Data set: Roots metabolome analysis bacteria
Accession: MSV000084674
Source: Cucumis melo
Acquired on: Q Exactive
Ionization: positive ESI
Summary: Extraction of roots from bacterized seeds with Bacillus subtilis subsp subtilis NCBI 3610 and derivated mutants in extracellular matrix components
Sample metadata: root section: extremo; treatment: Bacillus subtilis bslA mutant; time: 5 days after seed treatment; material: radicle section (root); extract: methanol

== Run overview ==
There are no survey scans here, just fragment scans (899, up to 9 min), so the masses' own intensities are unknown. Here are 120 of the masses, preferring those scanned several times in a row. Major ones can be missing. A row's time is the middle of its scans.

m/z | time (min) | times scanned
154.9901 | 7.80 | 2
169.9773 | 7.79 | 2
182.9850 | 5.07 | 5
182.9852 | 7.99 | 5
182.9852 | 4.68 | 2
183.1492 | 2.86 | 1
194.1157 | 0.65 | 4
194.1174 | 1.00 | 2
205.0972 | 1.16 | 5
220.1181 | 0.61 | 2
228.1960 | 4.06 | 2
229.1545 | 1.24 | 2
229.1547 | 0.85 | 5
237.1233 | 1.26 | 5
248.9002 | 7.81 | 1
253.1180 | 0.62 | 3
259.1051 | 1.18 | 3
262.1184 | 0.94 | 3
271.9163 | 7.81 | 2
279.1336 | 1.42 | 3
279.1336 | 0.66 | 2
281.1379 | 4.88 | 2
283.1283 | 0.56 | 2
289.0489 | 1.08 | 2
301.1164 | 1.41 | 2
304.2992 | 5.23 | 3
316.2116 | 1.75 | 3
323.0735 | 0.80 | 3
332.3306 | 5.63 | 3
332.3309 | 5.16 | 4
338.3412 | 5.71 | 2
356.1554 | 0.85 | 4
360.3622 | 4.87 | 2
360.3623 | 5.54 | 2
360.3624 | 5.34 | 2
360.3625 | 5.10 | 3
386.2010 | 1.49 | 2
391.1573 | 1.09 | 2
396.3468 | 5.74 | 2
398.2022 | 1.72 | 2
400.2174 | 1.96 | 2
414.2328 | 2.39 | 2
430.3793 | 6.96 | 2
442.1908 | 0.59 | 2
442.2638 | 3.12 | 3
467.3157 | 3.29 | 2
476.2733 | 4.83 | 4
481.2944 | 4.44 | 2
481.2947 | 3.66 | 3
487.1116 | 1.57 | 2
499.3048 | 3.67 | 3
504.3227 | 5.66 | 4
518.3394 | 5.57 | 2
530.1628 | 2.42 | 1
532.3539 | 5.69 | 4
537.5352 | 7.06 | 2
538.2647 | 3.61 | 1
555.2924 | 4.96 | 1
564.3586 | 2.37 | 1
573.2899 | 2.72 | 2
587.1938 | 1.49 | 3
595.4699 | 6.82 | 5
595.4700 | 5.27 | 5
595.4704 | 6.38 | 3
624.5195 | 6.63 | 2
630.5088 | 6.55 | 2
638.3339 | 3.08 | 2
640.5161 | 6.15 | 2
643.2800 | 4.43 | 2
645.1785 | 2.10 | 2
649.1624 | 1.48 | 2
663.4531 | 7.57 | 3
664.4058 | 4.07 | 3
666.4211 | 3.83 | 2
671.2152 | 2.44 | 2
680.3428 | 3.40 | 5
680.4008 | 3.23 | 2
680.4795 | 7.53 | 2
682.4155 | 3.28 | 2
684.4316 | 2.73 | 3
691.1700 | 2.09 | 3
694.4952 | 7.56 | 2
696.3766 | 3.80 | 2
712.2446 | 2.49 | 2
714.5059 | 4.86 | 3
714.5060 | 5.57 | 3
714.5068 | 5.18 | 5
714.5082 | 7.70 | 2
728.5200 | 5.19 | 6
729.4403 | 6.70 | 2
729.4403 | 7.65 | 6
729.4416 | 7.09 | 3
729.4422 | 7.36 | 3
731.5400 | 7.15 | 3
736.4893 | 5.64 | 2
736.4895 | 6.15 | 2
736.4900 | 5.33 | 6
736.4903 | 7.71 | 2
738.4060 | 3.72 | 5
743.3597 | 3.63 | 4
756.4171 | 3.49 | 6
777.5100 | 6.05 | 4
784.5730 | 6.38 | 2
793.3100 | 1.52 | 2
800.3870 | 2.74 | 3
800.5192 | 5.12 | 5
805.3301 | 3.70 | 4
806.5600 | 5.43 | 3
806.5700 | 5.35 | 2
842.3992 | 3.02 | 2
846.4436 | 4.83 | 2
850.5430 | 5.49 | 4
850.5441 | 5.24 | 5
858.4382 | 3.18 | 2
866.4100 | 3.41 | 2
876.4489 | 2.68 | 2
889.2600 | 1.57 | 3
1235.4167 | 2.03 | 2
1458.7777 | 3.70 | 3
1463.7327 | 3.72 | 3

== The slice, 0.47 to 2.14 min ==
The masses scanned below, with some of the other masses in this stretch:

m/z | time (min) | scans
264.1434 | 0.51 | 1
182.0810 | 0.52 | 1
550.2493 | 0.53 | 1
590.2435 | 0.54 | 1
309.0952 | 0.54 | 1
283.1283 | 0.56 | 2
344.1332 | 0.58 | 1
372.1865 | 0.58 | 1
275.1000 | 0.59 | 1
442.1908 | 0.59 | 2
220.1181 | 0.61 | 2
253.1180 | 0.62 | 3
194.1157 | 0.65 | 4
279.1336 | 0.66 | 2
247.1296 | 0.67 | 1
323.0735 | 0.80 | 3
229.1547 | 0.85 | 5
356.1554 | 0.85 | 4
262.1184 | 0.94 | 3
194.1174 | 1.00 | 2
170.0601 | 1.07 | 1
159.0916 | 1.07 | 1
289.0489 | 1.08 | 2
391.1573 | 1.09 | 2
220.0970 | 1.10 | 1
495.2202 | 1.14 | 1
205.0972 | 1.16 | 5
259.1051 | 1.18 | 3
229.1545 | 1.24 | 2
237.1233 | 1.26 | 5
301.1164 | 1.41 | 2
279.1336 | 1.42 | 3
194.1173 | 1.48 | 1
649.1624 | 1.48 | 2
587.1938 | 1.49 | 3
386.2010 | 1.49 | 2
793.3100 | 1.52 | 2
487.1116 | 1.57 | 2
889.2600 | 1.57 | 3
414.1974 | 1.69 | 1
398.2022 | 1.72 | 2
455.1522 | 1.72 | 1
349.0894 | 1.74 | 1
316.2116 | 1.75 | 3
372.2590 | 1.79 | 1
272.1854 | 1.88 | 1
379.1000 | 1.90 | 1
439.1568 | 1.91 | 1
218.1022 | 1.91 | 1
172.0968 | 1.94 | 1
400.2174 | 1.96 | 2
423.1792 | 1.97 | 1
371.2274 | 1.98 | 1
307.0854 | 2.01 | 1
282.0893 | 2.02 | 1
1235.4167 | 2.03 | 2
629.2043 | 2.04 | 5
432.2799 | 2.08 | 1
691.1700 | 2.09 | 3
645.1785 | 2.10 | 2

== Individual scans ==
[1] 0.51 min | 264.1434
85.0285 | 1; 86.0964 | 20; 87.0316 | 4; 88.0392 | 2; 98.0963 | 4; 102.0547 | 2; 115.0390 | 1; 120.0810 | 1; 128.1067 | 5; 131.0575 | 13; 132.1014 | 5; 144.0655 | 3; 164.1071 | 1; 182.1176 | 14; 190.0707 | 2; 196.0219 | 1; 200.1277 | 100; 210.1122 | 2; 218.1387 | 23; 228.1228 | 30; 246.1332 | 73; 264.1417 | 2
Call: Level 3: related to the [M+H]+ ion of a known compound, CC(C)(C)C(N)C(=O)OCC(=O)C(O)C(O)C(O)CO, with -CH2O (-30.0106 Da). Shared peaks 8, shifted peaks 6. Likely C11H21NO6, observed as [M+H]+. The formula is firmer than the structure.
Peak formulas, by exact mass:
85.0285 C4H5O2+
86.0964 C5H12N+
98.0963 C6H12N+
128.1067 C7H14NO+
132.1014 C6H14NO2+
164.1071 C10H14NO+
182.1176 C10H16NO2+
200.1277 C10H18NO3+ (CH2O2 + H2O lost)
210.1122 C11H16NO3+ (3 H2O lost)
218.1387 C10H20NO4+ (CH2O2 lost)
228.1228 C11H18NO4+ (2 H2O lost)
246.1332 C11H20NO5+ (H2O lost)
264.1417 C11H22NO6+ precursor

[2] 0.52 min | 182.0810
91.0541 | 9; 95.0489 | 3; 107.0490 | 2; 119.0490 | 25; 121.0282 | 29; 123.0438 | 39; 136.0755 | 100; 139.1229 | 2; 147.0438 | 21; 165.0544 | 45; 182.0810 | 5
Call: Putatively Tyrosine (C9H11NO3, [M+H]+): NC(Cc1ccc(O)cc1)C(=O)O. Compound class: Organic acids and derivatives / Carboxylic acids and derivatives.
Peak formulas, by exact mass:
91.0541 C7H7+ (C2H5NO3 lost)
95.0489 C6H7O+ (C3H5NO2 lost)
107.0490 C7H7O+ (C2H5NO2 lost)
119.0490 C8H7O+ (CH5NO2 lost)
123.0438 C7H7O2+ (C2H5NO lost)
136.0755 C8H10NO+ (CH2O2 lost)
147.0438 C9H7O2+ (H2O + NH3 lost)
165.0544 C9H9O3+ (NH3 lost)
182.0810 C9H12NO3+ precursor

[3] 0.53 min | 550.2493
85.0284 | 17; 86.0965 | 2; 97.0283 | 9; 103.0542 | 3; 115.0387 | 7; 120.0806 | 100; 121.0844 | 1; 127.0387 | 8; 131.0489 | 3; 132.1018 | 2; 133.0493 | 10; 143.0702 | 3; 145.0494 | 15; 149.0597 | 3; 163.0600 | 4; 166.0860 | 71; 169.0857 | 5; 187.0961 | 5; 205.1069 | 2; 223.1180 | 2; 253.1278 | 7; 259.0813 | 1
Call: The ion is best explained as C24H40NO13+.
Peak formulas, by exact mass:
85.0284 C4H5O2+
97.0283 C5H5O2+
115.0387 C5H7O3+
127.0387 C6H7O3+
133.0493 C5H9O4+
145.0494 C6H9O4+
166.0860 C9H12NO2+
169.0857 C9H13O3+
187.0961 C9H15O4+
253.1278 C10H21O7+

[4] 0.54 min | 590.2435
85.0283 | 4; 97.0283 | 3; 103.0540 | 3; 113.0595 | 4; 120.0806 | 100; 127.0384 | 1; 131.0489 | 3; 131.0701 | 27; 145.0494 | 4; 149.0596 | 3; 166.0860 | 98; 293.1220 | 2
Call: The ion is C26H40NO14+. Class: Carboxylic acids and derivatives.
Peak formulas, by exact mass:
113.0595 C6H9O2+
120.0806 C8H10N+
131.0701 C6H11O3+
166.0860 C9H12NO2+

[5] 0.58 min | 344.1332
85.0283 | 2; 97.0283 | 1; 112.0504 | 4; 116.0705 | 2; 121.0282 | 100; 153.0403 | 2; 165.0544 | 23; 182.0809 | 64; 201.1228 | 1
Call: Ion C15H22NO8+, likely [M+H]+ of C15H21NO8; structure open.
Peak formulas, by exact mass:
121.0282 C7H5O2+
165.0544 C9H9O3+
182.0809 C9H12NO3+
Chance of each structure for C15H21NO8 [M+H]+:
O=C(NCCO)c1ccccc1OC1OC(CO)C(O)C(O)C1O (in silico) 0.11
something else 0.89

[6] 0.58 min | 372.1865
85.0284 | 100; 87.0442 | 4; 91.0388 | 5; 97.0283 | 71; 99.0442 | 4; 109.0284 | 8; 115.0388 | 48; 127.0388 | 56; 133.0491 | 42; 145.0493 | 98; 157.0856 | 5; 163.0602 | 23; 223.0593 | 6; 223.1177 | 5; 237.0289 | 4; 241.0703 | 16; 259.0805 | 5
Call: Ion C14H30NO10+, likely [M+NH4]+ of C14H26O10; structure open. Class: Organooxygen compounds.
Peak formulas, by exact mass:
85.0284 C4H5O2+
91.0388 C3H7O3+
97.0283 C5H5O2+
99.0442 C5H7O2+
109.0284 C6H5O2+
115.0388 C5H7O3+
127.0388 C6H7O3+
133.0491 C5H9O4+
145.0493 C6H9O4+
157.0856 C8H13O3+
163.0602 C6H11O5+
223.1177 C9H19O6+
241.0703 C11H13O6+
259.0805 C11H15O7+
Chance of each structure for C14H26O10 [M+NH4]+:
CCCOC1OC(COC2OCC(O)C(O)C2O)C(O)C(O)C1O 0.17
CC(C)OC1OC(COC2OCC(O)C(O)C2O)C(O)C(O)C1O 0.04
CC(C)OC1OC(COC2OCC(O)(CO)C2O)C(O)C(O)C1O 0.03
something else 0.76

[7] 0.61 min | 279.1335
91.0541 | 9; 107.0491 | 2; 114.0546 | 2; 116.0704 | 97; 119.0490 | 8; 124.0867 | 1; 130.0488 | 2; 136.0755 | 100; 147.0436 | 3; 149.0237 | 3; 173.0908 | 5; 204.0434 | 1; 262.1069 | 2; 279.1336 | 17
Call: [M+H]+, C14H18N2O4, c1cc(O)ccc1CC(N)C(=O)N1CCCC1C(=O)O, tyrosyl-proline [level 2] Stereochemistry is not determined. Compound class: Carboxylic acids and derivatives.
Peak formulas, by exact mass:
91.0541 C7H7+ benzyl/tropylium
114.0546 C5H8NO2+
116.0704 C5H10NO2+
119.0490 C8H7O+
136.0755 C8H10NO+ tyrosine immonium
147.0436 C9H7O2+
262.1069 C14H16NO4+ (NH3 lost)
279.1336 C14H19N2O4+ precursor

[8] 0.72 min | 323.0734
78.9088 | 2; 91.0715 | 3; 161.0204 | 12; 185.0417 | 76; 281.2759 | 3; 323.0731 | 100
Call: Ion C13H16NaO8+, likely [M+Na]+ of C13H16O8; structure open.
Peak formulas, by exact mass:
161.0204 C7H6NaO3+
185.0417 C6H10NaO5+
323.0731 C13H16NaO8+ precursor
Chance of each structure for C13H16O8 [M+Na]+:
1-(4-Hydroxybenzoyl)glucose, O=C(OC1OC(CO)C(O)C(O)C1O)c1ccc(O)cc1 0.09
Benzoic acid + 1O, O-Hex, O=C(O)c1ccccc1OC1OC(CO)C(O)C(O)C1O 0.05
glucosyl salicylate, O=C(OC1OC(CO)C(O)C(O)C1O)c1ccccc1O 0.04
something else 0.82

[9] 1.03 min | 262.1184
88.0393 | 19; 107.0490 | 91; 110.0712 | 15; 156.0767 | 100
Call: Ion C13H16N3O3+, likely [M+H]+ of C13H15N3O3; structure open. Class: Carboxylic acids and derivatives.
Peak formulas, by exact mass:
88.0393 C3H6NO2+
107.0490 C7H7O+
110.0712 C5H8N3+
156.0767 C6H10N3O2+

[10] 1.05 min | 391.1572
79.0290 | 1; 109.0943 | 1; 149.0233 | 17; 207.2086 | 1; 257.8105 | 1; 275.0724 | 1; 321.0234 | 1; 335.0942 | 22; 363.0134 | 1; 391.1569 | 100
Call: Ion C15H28NaO10+, likely [M+Na]+ of C15H28O10; structure open. This ion alone may not settle the call.
Peak formulas, by exact mass:
149.0233 C8H5O3+
275.0724 C9H16NaO8+
335.0942 C11H20NaO10+ (C4H8 lost)
391.1569 C15H28NaO10+ precursor

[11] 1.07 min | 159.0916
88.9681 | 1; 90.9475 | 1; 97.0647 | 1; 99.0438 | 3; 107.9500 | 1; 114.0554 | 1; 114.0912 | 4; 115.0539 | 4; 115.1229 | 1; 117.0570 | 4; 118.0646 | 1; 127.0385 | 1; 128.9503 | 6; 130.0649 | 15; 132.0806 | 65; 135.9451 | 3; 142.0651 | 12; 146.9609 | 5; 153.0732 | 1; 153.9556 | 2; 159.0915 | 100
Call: The ion is C10H11N2+.
Peak formulas, by exact mass:
115.0539 C9H7+ (CH4N2 lost)
130.0649 C9H8N+ (CH3N lost)
132.0806 C9H10N+ (HCN lost)
142.0651 C10H8N+ (NH3 lost)
159.0915 C10H11N2+ precursor

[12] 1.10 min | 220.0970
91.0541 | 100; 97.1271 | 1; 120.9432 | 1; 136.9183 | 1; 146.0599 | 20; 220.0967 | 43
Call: The ion is C12H14NO3+. This ion alone may not settle the call.
Peak formulas, by exact mass:
91.0541 C7H7+
146.0599 C9H8NO+ (C3H6O2 lost)
220.0967 C12H14NO3+ precursor

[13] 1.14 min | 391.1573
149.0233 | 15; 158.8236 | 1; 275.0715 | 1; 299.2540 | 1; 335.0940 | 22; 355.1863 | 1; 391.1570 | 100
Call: Ion C15H28NaO10+, likely [M+Na]+ of C15H28O10; structure open. This ion alone may not settle the call.
Peak formulas, by exact mass:
149.0233 C8H5O3+
335.0940 C11H20NaO10+ (C4H8 lost)
391.1570 C15H28NaO10+ precursor

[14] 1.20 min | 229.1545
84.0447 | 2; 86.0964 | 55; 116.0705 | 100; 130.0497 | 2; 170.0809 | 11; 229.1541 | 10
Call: Tentatively H-Ile-Pro-OH, CCC(C)C(N)C(=O)N1CCCC1C(=O)O or a related isomer (C11H20N2O3, [M+H]+). Class: Carboxylic acids and derivatives.
Peak formulas, by exact mass:
86.0964 C5H12N+
116.0705 C5H10NO2+
170.0809 C8H12NO3+ (C3H9N lost)
229.1541 C11H21N2O3+ precursor
Chance of each structure for C11H20N2O3 [M+H]+:
H-Ile-Pro-OH, CCC(C)C(N)C(=O)N1CCCC1C(=O)O 0.18
Leucylproline, CC(C)CC(N)C(=O)N1CCCC1C(=O)O 0.14
something else 0.68

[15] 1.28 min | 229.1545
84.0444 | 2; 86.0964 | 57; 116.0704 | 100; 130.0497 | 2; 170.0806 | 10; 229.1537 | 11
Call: Tentatively H-Ile-Pro-OH, CCC(C)C(N)C(=O)N1CCCC1C(=O)O or a related isomer (C11H20N2O3, [M+H]+). Class: Carboxylic acids and derivatives.
Peak formulas, by exact mass:
86.0964 C5H12N+
116.0704 C5H10NO2+
170.0806 C8H12NO3+ (C3H9N lost)
229.1537 C11H21N2O3+ precursor
Chance of each structure for C11H20N2O3 [M+H]+:
H-Ile-Pro-OH, CCC(C)C(N)C(=O)N1CCCC1C(=O)O 0.18
Leucylproline, CC(C)CC(N)C(=O)N1CCCC1C(=O)O 0.14
something else 0.68

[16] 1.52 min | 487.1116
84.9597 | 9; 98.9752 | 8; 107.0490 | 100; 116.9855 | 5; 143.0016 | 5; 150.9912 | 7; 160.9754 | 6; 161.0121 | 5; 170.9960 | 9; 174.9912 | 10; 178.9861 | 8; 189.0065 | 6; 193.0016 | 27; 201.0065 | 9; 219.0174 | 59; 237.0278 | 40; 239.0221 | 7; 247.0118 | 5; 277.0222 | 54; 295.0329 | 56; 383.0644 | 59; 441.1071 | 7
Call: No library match. Tentative formulas, best first: C18H23N4O10S+ 0.15. Small ions: 107.0490 C7H7O+.

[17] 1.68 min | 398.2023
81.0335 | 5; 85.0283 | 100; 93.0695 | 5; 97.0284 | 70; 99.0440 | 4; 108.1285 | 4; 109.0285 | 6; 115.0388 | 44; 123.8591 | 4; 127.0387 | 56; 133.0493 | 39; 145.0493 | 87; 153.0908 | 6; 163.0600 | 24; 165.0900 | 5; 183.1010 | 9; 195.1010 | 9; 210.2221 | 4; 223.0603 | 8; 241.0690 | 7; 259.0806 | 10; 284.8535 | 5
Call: Tentatively C=C(C)CCOC1OC(COC2OCC(O)C(O)C2O)C(O)C(O)C1O or a related isomer (C16H28O10, [M+NH4]+). Class: Fatty Acyls.
Peak formulas, by exact mass:
81.0335 C5H5O+
85.0283 C4H5O2+
93.0695 C7H9+
97.0284 C5H5O2+
99.0440 C5H7O2+
109.0285 C6H5O2+
115.0388 C5H7O3+
127.0387 C6H7O3+
133.0493 C5H9O4+
145.0493 C6H9O4+
153.0908 C9H13O2+
163.0600 C6H11O5+
165.0900 C10H13O2+
183.1010 C10H15O3+
195.1010 C11H15O3+
Chance of each structure for C16H28O10 [M+NH4]+:
C=C(C)CCOC1OC(COC2OCC(O)C(O)C2O)C(O)C(O)C1O 0.08
C=C(C)CCOC1OC(COC2OC(CO)C(O)C2O)C(O)C(O)C1O 0.05
CCC=CCOC1OC(COC2OCC(O)C(O)C2O)C(O)C(O)C1O 0.05
something else 0.82

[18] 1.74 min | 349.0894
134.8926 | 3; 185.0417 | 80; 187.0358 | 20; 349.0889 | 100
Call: The ion is C15H18NaO8+.
Peak formulas, by exact mass:
185.0417 C6H10NaO5+
187.0358 C9H8NaO3+
349.0889 C15H18NaO8+ precursor
Chance of each structure for C15H18O8 [M+Na]+:
O=C(O)C=Cc1ccc(OC2OC(CO)C(O)C(O)C2O)cc1 0.14
O=C(O)C=Cc1ccccc1OC1OC(CO)C(O)C(O)C1O 0.05
O=C(C=C(O)c1ccccc1)OC1OC(CO)C(O)C(O)C1O 0.04
something else 0.77

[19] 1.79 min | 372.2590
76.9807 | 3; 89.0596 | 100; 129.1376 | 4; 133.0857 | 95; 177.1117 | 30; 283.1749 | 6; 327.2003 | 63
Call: Ion C16H38NO8+, likely [M+NH4]+ of C16H34O8; structure open. Class: Organooxygen compounds.
Peak formulas, by exact mass:
89.0596 C4H9O2+
133.0857 C6H13O3+
177.1117 C8H17O4+
283.1749 C12H27O7+ (C4H11NO lost)
327.2003 C14H31O8+ (C2H7N lost)
Chance of each structure for C16H34O8 [M+NH4]+:
CCOCCOCCOCCOCCOCCOCCOCCO 0.20
something else 0.80

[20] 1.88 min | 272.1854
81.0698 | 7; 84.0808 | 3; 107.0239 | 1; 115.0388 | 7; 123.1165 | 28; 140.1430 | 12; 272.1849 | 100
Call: The ion is C14H26NO4+.
Peak formulas, by exact mass:
81.0698 C6H9+
84.0808 C5H10N+
115.0388 C5H7O3+
123.1165 C9H15+
140.1430 C9H18N+
272.1849 C14H26NO4+ precursor

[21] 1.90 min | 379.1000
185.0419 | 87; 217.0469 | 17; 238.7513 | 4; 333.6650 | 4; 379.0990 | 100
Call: Ion C16H20NaO9+, likely [M+Na]+ of C16H20O9; structure open.
Peak formulas, by exact mass:
185.0419 C6H10NaO5+
217.0469 C10H10NaO4+
379.0990 C16H20NaO9+ precursor
Chance of each structure for C16H20O9 [M+Na]+:
Feruloyl Hexoside, COc1cc(C=CC(=O)OC2OC(CO)C(O)C(O)C2O)ccc1O 0.12
COc1cc(C=CC(=O)O)ccc1OC1OC(CO)C(O)C(O)C1O 0.11
COc1ccc(C=CC(=O)O)cc1OC1OC(CO)C(O)C(O)C1O 0.03
something else 0.74

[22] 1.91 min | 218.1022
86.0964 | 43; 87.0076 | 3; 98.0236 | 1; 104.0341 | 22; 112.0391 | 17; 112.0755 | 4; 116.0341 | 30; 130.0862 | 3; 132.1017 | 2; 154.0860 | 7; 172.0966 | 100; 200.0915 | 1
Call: Ion C9H16NO5+, likely [M+H]+ of C9H15NO5; structure open. Class: Carboxylic acids and derivatives.
Peak formulas, by exact mass:
86.0964 C5H12N+
104.0341 C3H6NO3+
112.0391 C5H6NO2+
116.0341 C4H6NO3+
154.0860 C8H12NO2+ (CH2O2 + H2O lost)
172.0966 C8H14NO3+ (CH2O2 lost)
Chance of each structure for C9H15NO5 [M+H]+:
2-[(2-carboxyacetyl)amino]-4-methylpentanoic acid, CC(C)CC(NC(=O)CC(=O)O)C(=O)O (in silico) 0.20
something else 0.80

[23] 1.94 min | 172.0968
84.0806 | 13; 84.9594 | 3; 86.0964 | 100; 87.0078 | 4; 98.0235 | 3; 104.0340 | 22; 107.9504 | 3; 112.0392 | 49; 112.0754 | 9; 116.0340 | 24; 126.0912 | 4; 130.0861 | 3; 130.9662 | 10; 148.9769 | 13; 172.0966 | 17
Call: The ion is C8H14NO3+. Possibly formed in the source.
Peak formulas, by exact mass:
84.0806 C5H10N+ (C3H4O3 lost)
86.0964 C5H12N+ (C3H2O3 lost)
87.0078 C3H3O3+ (C5H11N lost)
104.0340 C3H6NO3+ (C5H8 lost)
112.0392 C5H6NO2+ (C3H8O lost)
112.0754 C6H10NO+ (C2H4O2 lost)
116.0340 C4H6NO3+ (C4H8 lost)
126.0912 C7H12NO+ (CH2O2 lost)
172.0966 C8H14NO3+ precursor

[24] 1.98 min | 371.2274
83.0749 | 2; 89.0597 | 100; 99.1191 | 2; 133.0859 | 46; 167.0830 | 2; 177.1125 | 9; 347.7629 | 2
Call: Best structure, with high confidence: Octaethylene glycol, OCCOCCOCCOCCOCCOCCOCCOCCO (C16H34O9, [M+H]+). Class: Organooxygen compounds.
Peak formulas, by exact mass:
89.0597 C4H9O2+
133.0859 C6H13O3+
177.1125 C8H17O4+
Chance of each structure for C16H34O9 [M+H]+:
Octaethylene glycol, OCCOCCOCCOCCOCCOCCOCCOCCO 0.91
something else 0.09

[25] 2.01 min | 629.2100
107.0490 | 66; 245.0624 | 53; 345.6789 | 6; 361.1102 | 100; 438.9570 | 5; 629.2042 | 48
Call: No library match. Tentative formulas, best first: C32H34N2NaO10+ 0.16. Small ions: 107.0490 C7H7O+.

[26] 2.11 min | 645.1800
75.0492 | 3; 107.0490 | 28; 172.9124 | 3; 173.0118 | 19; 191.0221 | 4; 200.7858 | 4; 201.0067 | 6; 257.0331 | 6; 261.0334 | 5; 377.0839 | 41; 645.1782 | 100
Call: Best ion formula, uncertain: C29H34NaO15+.
Peak formulas, by exact mass:
107.0490 C7H7O+
377.0839 C16H18NaO9+
645.1782 C29H34NaO15+ precursor

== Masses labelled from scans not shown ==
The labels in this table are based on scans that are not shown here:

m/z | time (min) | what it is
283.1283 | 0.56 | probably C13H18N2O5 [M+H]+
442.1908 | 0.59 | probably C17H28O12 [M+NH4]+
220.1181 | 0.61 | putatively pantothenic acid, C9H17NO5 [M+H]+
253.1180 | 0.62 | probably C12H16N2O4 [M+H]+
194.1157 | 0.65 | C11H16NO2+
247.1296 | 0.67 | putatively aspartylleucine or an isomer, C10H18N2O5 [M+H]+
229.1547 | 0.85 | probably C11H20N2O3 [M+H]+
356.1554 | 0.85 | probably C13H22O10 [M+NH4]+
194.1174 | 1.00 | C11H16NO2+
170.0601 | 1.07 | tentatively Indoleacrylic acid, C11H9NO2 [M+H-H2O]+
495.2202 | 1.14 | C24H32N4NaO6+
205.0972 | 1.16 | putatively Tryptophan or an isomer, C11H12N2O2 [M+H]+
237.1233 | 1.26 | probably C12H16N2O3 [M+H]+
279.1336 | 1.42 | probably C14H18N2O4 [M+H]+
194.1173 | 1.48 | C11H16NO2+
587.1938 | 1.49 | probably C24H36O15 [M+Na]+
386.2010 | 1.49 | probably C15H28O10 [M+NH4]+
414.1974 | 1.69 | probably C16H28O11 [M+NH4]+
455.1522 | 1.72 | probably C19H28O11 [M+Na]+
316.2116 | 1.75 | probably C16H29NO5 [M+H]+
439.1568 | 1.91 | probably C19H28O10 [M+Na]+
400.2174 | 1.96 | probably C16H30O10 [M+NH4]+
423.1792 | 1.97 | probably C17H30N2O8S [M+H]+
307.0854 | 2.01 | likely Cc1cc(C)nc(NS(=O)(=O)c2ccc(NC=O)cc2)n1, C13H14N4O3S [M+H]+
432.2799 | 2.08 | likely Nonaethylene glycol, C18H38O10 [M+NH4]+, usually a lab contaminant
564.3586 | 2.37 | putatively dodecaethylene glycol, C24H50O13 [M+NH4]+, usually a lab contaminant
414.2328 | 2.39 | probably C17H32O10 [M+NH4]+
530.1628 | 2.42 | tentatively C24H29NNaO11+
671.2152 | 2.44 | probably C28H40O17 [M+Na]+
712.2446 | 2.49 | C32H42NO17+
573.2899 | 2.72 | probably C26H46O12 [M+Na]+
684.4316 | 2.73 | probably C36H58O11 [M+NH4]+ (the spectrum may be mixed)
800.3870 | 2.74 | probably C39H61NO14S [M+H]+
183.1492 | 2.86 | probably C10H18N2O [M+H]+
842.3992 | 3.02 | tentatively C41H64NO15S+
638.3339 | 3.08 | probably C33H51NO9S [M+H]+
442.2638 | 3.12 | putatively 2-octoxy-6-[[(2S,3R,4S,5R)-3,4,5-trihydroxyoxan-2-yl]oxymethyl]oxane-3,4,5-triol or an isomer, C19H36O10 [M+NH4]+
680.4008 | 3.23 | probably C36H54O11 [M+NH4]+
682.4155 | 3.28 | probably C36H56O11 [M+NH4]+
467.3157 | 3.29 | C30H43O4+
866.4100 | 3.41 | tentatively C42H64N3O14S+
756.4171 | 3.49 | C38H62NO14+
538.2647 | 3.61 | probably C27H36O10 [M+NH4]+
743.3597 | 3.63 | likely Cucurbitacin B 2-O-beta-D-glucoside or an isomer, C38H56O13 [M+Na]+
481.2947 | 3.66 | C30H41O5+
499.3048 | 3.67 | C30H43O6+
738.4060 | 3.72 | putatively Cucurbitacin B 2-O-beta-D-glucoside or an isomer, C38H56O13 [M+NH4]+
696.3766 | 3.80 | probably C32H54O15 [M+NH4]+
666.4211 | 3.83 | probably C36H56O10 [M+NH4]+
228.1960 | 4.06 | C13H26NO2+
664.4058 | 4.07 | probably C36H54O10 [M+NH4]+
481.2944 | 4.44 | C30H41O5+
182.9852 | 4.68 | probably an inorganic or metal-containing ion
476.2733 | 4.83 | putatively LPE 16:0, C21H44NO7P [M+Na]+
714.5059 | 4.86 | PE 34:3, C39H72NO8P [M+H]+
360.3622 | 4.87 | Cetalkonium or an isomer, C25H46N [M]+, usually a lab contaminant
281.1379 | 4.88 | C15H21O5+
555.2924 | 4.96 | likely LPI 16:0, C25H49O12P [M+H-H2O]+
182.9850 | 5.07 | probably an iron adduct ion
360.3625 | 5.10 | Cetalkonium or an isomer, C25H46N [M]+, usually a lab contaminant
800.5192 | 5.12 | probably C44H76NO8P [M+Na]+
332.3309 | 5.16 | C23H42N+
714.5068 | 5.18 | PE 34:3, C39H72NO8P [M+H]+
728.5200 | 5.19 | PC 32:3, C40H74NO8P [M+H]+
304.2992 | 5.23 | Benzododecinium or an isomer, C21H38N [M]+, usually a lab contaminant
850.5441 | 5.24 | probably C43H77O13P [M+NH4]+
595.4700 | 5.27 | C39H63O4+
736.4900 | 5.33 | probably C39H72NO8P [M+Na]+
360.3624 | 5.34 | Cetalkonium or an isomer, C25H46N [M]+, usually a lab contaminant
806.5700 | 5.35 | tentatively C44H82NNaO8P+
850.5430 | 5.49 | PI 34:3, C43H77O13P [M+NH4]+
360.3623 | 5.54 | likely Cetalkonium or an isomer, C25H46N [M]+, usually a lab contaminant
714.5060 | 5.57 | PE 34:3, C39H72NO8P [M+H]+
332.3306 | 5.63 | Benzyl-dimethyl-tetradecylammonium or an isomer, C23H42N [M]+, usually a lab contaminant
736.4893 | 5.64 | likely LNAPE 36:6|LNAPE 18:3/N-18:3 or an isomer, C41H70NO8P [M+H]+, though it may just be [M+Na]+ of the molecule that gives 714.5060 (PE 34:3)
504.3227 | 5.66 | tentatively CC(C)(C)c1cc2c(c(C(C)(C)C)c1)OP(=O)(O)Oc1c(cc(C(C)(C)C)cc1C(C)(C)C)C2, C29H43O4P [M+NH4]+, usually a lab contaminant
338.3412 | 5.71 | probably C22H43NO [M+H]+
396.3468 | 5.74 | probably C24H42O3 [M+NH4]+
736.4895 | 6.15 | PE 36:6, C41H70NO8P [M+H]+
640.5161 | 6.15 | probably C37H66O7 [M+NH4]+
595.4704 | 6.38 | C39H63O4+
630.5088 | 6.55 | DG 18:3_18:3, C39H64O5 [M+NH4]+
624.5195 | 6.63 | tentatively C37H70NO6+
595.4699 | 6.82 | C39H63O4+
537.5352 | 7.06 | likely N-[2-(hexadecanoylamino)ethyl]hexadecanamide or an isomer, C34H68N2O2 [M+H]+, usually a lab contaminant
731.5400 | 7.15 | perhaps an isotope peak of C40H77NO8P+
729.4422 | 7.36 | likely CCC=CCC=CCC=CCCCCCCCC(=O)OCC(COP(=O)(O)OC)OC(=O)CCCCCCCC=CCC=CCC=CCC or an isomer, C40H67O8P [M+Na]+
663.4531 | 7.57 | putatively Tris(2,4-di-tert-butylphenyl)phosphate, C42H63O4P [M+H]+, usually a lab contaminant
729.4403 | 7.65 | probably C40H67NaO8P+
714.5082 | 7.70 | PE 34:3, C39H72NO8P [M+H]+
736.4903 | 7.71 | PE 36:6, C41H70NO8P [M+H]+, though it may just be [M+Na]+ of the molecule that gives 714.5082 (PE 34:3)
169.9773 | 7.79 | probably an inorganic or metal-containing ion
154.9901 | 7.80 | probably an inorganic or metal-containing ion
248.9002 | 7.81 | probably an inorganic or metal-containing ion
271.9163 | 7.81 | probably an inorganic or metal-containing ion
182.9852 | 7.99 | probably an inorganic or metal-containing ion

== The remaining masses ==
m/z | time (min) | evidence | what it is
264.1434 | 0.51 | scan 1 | probably C11H21NO6 [M+H]+
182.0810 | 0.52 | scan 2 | putatively Tyrosine, C9H11NO3 [M+H]+
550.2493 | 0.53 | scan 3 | C24H40NO13+
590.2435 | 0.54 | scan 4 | C26H40NO14+
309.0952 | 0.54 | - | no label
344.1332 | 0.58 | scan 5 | probably C15H21NO8 [M+H]+
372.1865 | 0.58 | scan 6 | probably C14H26O10 [M+NH4]+
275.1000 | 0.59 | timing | probably [M+Na]+ of the molecule that gives 253.1180 (C12H16N2O4)
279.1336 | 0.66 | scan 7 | putatively tyrosyl-proline, C14H18N2O4 [M+H]+
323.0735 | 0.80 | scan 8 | probably C13H16O8 [M+Na]+
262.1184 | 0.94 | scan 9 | probably C13H15N3O3 [M+H]+
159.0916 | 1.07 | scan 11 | C10H11N2+
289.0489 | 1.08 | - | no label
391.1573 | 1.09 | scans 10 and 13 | probably C15H28O10 [M+Na]+
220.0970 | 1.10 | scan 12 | probably C12H14NO3+
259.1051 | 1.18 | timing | probably [M+Na]+ of the molecule that gives 237.1233 (C12H16N2O3)
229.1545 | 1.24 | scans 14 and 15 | tentatively H-Ile-Pro-OH or an isomer, C11H20N2O3 [M+H]+
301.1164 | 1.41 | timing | probably [M+Na]+ of the molecule that gives 279.1336 (C14H18N2O4)
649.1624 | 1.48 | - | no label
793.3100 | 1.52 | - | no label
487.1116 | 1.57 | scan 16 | no label
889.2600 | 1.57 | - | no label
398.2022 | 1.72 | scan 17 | tentatively C=C(C)CCOC1OC(COC2OCC(O)C(O)C2O)C(O)C(O)C1O or an isomer, C16H28O10 [M+NH4]+
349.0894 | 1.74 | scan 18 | C15H18NaO8+
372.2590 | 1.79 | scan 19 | probably C16H34O8 [M+NH4]+
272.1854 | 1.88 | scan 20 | C14H26NO4+
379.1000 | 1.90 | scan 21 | probably C16H20O9 [M+Na]+
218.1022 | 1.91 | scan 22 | probably C9H15NO5 [M+H]+
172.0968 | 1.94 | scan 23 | C8H14NO3+
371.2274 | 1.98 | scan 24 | Octaethylene glycol, C16H34O9 [M+H]+, usually a lab contaminant
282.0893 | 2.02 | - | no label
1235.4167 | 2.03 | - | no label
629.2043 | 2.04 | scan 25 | no label
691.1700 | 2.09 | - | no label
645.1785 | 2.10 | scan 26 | tentatively C29H34NaO15+
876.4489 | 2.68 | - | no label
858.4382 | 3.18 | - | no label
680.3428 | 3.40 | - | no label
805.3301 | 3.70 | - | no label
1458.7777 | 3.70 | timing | probably [2M+NH4]+ of the molecule that gives 738.4060 (putatively Cucurbitacin B 2-O-beta-D-glucoside or an isomer)
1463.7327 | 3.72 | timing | probably [2M+Na]+ of the molecule that gives 738.4060 (putatively Cucurbitacin B 2-O-beta-D-glucoside or an isomer)
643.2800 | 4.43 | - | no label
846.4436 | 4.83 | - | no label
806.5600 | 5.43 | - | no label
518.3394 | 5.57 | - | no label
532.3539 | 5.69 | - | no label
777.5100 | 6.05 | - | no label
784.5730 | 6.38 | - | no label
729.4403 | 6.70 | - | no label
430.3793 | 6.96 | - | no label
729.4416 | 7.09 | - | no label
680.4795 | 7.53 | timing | probably [M+NH4]+ of the molecule that gives 663.4531 (putatively Tris(2,4-di-tert-butylphenyl)phosphate), usually a lab contaminant
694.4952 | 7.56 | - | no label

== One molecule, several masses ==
- At 0.62 min, 2 masses probably come from one molecule, C12H16N2O4: 253.1180 [M+H]+ and 275.1000 [M+Na]+.
- At 1.26 min, 2 masses probably come from one molecule, C12H16N2O3: 237.1233 [M+H]+ and 259.1051 [M+Na]+.
- At 1.42 min, 2 masses probably come from one molecule, C14H18N2O4: 279.1336 [M+H]+ and 301.1164 [M+Na]+.
- At 3.72 min, 3 masses probably come from one molecule, putatively Cucurbitacin B 2-O-beta-D-glucoside or an isomer (C38H56O13): 738.4060 [M+NH4]+, 1463.7327 [2M+Na]+ and 1458.7777 [2M+NH4]+.
- At 7.57 min, 2 masses probably come from one molecule, putatively Tris(2,4-di-tert-butylphenyl)phosphate (C42H63O4P), usually a lab contaminant: 663.4531 [M+H]+ and 680.4795 [M+NH4]+.